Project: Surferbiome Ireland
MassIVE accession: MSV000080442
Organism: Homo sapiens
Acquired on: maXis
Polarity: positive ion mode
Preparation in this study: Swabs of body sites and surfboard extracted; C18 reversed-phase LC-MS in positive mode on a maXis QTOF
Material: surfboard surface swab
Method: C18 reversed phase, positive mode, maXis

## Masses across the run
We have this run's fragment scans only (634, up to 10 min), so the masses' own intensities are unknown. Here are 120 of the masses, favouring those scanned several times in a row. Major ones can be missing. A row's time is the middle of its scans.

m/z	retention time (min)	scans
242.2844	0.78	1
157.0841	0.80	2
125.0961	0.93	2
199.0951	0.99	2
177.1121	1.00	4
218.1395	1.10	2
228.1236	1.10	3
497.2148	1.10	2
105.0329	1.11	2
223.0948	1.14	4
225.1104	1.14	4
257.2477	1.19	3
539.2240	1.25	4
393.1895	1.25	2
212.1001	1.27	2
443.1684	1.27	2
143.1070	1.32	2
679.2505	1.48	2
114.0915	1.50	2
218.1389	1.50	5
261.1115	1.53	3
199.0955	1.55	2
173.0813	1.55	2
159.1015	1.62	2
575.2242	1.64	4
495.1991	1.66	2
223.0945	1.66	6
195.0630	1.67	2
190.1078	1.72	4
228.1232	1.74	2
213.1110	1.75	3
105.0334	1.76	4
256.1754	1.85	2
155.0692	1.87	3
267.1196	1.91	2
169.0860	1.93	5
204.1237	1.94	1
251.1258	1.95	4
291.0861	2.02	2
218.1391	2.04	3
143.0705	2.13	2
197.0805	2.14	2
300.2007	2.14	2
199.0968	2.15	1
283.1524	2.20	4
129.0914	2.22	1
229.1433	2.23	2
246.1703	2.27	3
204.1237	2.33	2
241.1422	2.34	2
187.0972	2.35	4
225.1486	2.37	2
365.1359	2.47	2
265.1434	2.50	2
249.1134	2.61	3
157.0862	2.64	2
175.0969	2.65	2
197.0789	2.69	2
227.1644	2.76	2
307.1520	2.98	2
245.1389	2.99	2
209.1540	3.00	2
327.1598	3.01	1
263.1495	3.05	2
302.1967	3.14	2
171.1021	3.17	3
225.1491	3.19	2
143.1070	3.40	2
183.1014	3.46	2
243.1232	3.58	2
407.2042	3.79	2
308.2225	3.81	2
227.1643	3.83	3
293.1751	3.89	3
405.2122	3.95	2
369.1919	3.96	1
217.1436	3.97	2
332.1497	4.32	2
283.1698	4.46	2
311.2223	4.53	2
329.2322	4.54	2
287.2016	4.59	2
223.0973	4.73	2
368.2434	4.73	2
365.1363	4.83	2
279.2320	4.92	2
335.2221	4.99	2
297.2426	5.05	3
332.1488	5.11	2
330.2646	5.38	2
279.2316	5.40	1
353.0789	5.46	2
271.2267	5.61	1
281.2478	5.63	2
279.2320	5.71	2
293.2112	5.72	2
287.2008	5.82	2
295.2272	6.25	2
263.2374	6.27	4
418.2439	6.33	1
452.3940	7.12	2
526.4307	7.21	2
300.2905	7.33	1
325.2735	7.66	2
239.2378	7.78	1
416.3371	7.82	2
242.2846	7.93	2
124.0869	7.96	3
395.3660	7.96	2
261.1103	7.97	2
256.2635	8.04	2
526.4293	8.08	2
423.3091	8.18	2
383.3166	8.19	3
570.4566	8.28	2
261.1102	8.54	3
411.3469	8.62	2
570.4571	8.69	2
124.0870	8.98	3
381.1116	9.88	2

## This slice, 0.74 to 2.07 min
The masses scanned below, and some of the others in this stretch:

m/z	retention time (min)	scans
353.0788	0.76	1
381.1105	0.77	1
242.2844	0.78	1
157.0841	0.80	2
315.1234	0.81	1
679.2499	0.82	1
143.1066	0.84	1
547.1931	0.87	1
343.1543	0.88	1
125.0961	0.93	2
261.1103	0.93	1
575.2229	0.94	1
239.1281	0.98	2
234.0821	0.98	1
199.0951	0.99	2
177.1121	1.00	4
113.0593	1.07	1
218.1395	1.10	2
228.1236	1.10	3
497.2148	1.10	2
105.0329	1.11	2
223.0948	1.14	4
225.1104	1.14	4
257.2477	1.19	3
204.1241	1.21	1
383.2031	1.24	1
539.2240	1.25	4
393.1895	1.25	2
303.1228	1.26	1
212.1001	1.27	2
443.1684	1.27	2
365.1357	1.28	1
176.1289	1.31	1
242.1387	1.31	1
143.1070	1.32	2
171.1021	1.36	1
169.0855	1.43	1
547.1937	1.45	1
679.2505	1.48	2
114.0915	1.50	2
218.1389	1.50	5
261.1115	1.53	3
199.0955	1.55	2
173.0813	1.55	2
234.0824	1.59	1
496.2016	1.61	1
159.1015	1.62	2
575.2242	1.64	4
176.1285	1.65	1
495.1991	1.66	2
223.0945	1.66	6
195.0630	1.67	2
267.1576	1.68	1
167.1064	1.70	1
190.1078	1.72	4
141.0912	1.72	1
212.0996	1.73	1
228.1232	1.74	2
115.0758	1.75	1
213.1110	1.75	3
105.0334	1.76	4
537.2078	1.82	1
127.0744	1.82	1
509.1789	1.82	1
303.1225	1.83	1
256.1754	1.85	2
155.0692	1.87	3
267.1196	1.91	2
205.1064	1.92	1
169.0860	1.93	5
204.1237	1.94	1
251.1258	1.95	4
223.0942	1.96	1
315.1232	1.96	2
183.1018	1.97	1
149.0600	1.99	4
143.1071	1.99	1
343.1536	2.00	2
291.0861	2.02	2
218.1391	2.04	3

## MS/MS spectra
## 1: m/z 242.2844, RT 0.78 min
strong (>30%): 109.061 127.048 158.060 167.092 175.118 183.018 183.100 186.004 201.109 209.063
Tentative composition C16H36N+. Some main peaks are unassigned, so the spectrum may be mixed.

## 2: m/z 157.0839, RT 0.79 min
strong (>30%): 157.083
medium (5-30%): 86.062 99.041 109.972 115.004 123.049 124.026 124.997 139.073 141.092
Tentative composition C6H14NaO3+. A better scan would help confirm this.

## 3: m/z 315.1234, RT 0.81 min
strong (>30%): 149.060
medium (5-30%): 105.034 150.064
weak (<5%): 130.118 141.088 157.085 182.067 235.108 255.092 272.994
Tentatively Diethylene glycol dibenzoate, O=C(OCCOCCOC(=O)c1ccccc1)c1ccccc1 or a related isomer (C18H18O5, [M+H]+). A better scan would help confirm this.
Candidates for C18H18O5 [M+H]+, with the chance of each:
  0.31 Diethylene glycol dibenzoate, O=C(OCCOCCOC(=O)c1ccccc1)c1ccccc1
  0.03 3-(3,4-dimethoxyphenyl)-7-methoxy-2,3-dihydrochromen-4-one, COc1ccc2c(c1)OCC(c1ccc(OC)c(OC)c1)C2=O
  0.66 not listed

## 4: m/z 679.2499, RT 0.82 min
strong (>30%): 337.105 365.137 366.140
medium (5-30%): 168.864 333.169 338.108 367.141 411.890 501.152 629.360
Candidate ion formulas, none certain: C33H40N2NaO12+ 0.09.

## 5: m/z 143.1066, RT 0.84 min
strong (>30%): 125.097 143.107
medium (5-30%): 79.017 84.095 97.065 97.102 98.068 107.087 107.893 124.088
The ion is C8H15O2+. A better scan would help confirm this.

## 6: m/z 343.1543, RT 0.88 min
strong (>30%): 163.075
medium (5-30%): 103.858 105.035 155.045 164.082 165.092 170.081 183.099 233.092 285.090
Likely Di(propylene glycol) dibenzoate, CC(COCC(C)OC(=O)c1ccccc1)OC(=O)c1ccccc1 or a close isomer (C20H22O5, [M+H]+).
Candidates for C20H22O5 [M+H]+, with the chance of each:
  0.43 Di(propylene glycol) dibenzoate, CC(COCC(C)OC(=O)c1ccccc1)OC(=O)c1ccccc1
  0.05 2-(2-benzoyloxypropoxy)propyl benzoate, CC(COC(=O)c1ccccc1)OCC(C)OC(=O)c1ccccc1
  0.52 not listed

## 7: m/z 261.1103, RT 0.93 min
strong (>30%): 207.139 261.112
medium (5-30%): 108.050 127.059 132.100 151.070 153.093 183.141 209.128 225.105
The ion is C13H18NaO4+. Another ion of the same compound would help confirm this. Some main peaks are unassigned, so the spectrum may be mixed.

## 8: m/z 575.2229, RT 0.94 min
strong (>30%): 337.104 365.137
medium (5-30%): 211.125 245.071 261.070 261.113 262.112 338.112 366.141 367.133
Tentative composition C31H36NaO9+. A better scan would help confirm this.

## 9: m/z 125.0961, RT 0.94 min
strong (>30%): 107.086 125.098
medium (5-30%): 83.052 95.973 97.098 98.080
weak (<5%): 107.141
Candidate ion formulas, none certain: C8H13O+ 0.74. The first would be C8H12O as [M+H]+. Neutral losses: H2O to 107.086. Small ions: 107.086 C8H11+.

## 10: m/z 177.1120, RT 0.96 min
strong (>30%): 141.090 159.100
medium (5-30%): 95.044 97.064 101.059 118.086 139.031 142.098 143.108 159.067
Assigned ions: 141.090 C8H13O2+, 101.059 C5H9O2+, 97.064 C6H9O+. C8H17O4+; most likely C8H16O4 as [M+H]+. No structure assigned.

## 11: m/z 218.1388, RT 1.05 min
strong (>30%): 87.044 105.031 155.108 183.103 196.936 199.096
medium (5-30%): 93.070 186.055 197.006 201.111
Fragment formulas: 93.070 C7H9+, 87.044 C4H7O2+. The ion is C10H20NO4+. Some main peaks are unassigned, so the spectrum may be mixed.

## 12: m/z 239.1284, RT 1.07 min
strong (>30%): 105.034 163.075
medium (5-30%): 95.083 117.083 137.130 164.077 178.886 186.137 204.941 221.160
Tentative composition C13H19O4+. Some main peaks are unassigned, so the spectrum may be mixed.

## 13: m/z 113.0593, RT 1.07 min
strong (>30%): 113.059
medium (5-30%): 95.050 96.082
Tentative composition C6H9O2+. A better scan would help confirm this.

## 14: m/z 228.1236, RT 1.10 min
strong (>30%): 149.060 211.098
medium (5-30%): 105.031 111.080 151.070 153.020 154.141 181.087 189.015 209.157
Assigned product ions: 181.087 C10H13O3+, 149.060 C9H9O2+, 111.080 C7H11O+. The ion is C11H18NO4+.

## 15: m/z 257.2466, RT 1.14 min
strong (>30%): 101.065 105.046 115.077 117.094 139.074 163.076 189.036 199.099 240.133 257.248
Tentative composition C16H33O2+. A better scan would help confirm this. Some main peaks are unassigned, so the spectrum may be mixed.

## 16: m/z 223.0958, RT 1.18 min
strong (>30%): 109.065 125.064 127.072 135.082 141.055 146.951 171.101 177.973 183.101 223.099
Small ions: 109.065 C7H9O+.

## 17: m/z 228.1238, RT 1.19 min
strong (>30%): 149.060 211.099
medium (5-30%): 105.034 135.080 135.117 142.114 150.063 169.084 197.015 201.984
Peaks explained: 149.060 C9H9O2+, 135.080 C9H11O+, 105.034 C7H5O+. The ion is C11H18NO4+.

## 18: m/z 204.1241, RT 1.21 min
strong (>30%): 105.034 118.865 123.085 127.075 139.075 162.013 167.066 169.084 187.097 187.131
Fragments: 187.097 C9H15O4+, 139.075 C8H11O2+, 127.075 C7H11O2+, 105.034 C7H5O+. The ion is C9H18NO4+.

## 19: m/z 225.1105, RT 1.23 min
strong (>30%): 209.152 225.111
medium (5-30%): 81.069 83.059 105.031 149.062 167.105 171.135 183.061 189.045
Tentative composition C10H18NaO4+. A better scan would help confirm this.

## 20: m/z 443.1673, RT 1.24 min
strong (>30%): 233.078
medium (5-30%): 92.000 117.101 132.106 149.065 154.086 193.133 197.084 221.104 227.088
No confident match or formula.

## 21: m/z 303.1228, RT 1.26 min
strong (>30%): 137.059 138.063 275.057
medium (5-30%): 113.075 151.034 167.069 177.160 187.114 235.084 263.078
Tentative composition C17H19O5+. Some main peaks are unassigned, so the spectrum may be mixed.

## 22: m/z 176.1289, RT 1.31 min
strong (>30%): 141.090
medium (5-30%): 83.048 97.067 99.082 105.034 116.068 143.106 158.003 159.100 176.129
The ion is C8H18NO3+.

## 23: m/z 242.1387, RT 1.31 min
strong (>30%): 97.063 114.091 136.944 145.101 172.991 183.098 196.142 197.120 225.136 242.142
Fragments: 145.101 C11H13+, 114.091 C6H12NO+. Tentative composition C12H20NO4+. Some main peaks are unassigned, so the spectrum may be mixed.

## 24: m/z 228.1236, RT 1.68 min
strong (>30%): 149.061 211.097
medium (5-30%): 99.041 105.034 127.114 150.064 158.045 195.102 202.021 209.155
Fragments: 211.097 C11H15O4+, 105.034 C7H5O+. The ion is C11H18NO4+.

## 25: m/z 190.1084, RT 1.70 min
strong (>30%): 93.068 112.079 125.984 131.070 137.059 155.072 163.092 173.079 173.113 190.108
Tentative composition C8H16NO4+. Some main peaks are unassigned, so the spectrum may be mixed.

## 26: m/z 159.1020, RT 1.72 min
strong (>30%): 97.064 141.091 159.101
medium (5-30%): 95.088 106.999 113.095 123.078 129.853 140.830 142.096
The ion is C8H15O3+. A better scan would help confirm this.

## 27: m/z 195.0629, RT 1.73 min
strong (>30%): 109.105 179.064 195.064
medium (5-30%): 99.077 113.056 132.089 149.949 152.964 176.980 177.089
The ion is C8H12NaO4+. Another ion of the same compound would help confirm this. Some main peaks are unassigned, so the spectrum may be mixed.

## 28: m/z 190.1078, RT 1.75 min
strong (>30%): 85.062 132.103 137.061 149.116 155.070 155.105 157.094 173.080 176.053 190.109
Peaks explained: 173.080 C8H13O4+, 155.070 C8H11O3+, 132.103 C6H14NO2+. The ion is C8H16NO4+. Some main peaks are unassigned, so the spectrum may be mixed.

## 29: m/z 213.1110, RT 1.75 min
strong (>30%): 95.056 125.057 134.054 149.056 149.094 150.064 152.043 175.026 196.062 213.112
Tentative composition C11H17O4+. A better scan would help confirm this. Some main peaks are unassigned, so the spectrum may be mixed.

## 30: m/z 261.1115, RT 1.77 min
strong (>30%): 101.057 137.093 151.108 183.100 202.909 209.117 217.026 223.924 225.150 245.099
Tentative composition C13H18NaO4+. Another ion of the same compound would help confirm this. Some main peaks are unassigned, so the spectrum may be mixed.

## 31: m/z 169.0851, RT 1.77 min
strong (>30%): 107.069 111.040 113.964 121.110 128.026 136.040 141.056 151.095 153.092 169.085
The ion is C9H13O3+. A better scan would help confirm this.

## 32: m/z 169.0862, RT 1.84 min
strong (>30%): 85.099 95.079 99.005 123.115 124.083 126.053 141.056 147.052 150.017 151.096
C9H13O3+; most likely C9H12O3 as [M+H]+. No structure assigned. Some main peaks are unassigned, so the spectrum may be mixed.

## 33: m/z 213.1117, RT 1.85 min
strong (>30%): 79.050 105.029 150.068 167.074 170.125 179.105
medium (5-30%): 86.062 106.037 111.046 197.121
Tentative composition C11H17O4+. A better scan would help confirm this. Some main peaks are unassigned, so the spectrum may be mixed.

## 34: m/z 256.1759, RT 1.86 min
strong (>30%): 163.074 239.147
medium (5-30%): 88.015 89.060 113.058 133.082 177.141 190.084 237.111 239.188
No annotation.

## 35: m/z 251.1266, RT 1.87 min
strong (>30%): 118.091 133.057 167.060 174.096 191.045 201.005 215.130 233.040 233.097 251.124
Tentative composition C12H20NaO4+. A better scan would help confirm this. Some main peaks are unassigned, so the spectrum may be mixed.

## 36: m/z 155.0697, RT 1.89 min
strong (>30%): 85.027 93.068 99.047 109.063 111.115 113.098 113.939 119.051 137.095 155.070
Tentative composition C8H11O3+. A better scan would help confirm this.

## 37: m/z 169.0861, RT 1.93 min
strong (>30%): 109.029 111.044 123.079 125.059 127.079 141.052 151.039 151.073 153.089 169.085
C9H13O3+; most likely C9H12O3 as [M+H]+. No structure assigned.

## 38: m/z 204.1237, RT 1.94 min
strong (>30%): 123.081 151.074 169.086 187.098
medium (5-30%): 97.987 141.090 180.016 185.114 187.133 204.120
Peaks explained: 169.086 C9H13O3+, 123.081 C8H11O+. The ion is C9H18NO4+.

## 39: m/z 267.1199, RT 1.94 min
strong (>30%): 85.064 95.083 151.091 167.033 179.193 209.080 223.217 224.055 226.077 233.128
No annotation.

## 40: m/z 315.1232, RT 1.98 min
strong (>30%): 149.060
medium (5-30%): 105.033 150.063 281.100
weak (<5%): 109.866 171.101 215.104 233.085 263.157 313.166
Likely Diethylene glycol dibenzoate, O=C(OCCOCCOC(=O)c1ccccc1)c1ccccc1 or a close isomer (C18H18O5, [M+H]+).
Candidates for C18H18O5 [M+H]+, with the chance of each:
  0.40 Diethylene glycol dibenzoate, O=C(OCCOCCOC(=O)c1ccccc1)c1ccccc1
  0.60 not listed

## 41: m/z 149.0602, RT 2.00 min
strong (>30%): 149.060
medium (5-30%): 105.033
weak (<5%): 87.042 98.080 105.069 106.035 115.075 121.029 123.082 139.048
C9H9O2+; most likely C9H8O2 as [M+H]+. No structure assigned.

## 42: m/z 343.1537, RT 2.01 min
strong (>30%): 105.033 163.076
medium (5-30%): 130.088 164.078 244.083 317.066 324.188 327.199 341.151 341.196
The ion is C20H23O5+.

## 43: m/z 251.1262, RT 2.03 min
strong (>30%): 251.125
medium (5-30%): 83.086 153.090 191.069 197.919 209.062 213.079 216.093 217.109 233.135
Tentative composition C12H20NaO4+.

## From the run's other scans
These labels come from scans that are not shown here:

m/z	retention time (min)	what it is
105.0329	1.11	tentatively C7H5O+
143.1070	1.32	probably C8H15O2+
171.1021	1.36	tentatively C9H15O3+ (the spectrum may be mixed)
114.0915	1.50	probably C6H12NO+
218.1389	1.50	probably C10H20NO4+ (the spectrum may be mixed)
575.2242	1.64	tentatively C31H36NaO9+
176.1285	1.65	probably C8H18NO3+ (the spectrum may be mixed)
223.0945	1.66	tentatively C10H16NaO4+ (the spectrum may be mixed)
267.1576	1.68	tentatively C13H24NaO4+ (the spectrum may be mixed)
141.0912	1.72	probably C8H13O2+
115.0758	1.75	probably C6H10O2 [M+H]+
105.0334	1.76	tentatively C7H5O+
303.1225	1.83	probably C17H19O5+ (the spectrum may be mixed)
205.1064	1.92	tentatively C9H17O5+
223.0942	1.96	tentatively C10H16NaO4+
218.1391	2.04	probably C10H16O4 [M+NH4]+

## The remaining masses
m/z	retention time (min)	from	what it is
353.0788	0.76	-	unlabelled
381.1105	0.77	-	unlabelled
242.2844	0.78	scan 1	tentatively C16H36N+ (the spectrum may be mixed)
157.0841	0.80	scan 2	tentatively C6H14NaO3+
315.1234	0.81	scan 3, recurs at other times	tentatively Diethylene glycol dibenzoate or an isomer, C18H18O5 [M+H]+, usually a lab contaminant (perhaps background, or a peak's tail)
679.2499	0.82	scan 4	unlabelled
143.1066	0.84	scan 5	probably C8H15O2+
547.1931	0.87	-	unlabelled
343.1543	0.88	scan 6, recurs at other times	likely Di(propylene glycol) dibenzoate or an isomer, C20H22O5 [M+H]+, usually a lab contaminant (perhaps background, or a peak's tail)
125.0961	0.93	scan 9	unlabelled
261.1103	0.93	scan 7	probably C13H18NaO4+ (the spectrum may be mixed)
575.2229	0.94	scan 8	tentatively C31H36NaO9+
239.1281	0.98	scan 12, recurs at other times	tentatively C13H19O4+ (the spectrum may be mixed) (perhaps background, or a peak's tail)
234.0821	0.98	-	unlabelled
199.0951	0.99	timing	probably [M+Na]+ of the molecule that gives 177.1121 (C8H16O4)
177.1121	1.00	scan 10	probably C8H16O4 [M+H]+
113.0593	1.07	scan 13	tentatively C6H9O2+
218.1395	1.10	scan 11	probably C10H20NO4+ (the spectrum may be mixed)
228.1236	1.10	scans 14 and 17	C11H18NO4+
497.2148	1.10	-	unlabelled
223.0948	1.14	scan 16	unlabelled
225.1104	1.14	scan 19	tentatively C10H18NaO4+
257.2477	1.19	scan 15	tentatively C16H33O2+ (the spectrum may be mixed)
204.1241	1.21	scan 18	probably C9H18NO4+
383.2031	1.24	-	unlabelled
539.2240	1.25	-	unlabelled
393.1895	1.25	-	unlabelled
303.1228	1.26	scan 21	tentatively C17H19O5+ (the spectrum may be mixed)
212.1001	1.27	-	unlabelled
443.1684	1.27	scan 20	unlabelled
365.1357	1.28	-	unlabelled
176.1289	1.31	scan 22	probably C8H18NO3+
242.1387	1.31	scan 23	tentatively C12H20NO4+ (the spectrum may be mixed)
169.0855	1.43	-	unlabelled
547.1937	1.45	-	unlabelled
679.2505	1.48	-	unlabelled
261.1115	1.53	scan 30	tentatively C13H18NaO4+ (the spectrum may be mixed)
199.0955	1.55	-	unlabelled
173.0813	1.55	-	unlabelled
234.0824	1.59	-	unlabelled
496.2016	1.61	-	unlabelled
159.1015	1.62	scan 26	probably C8H15O3+
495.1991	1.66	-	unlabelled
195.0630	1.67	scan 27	probably C8H12NaO4+ (the spectrum may be mixed)
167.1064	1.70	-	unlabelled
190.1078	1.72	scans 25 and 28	tentatively C8H16NO4+ (the spectrum may be mixed)
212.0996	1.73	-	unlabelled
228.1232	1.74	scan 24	probably C11H18NO4+
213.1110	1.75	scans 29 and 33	tentatively C11H17O4+ (the spectrum may be mixed)
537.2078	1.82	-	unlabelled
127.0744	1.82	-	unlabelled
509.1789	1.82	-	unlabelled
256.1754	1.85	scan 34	unlabelled
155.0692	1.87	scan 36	tentatively C8H11O3+
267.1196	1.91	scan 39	unlabelled
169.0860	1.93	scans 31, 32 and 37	probably C9H12O3 [M+H]+ (the spectrum may be mixed)
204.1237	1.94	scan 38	probably C9H18NO4+
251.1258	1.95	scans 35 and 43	tentatively C12H20NaO4+ (the spectrum may be mixed)
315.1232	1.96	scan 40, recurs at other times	likely Diethylene glycol dibenzoate or an isomer, C18H18O5 [M+H]+, usually a lab contaminant (perhaps background, or a peak's tail)
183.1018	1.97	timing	probably [M+H-H2O]+ of the molecule that gives 218.1391 (C10H16O4)
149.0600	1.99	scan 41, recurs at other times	probably C9H8O2 [M+H]+ (perhaps background, or a peak's tail)
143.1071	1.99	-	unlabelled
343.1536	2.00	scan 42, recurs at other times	probably C20H23O5+ (perhaps background, or a peak's tail)
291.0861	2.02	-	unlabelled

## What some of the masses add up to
- At 1.00 min, 2 masses probably come from one molecule, C8H16O4: 177.1121 [M+H]+ and 199.0951 [M+Na]+.
- At 2.04 min, 2 masses probably come from one molecule, C10H16O4: 218.1391 [M+NH4]+ and 183.1018 [M+H-H2O]+.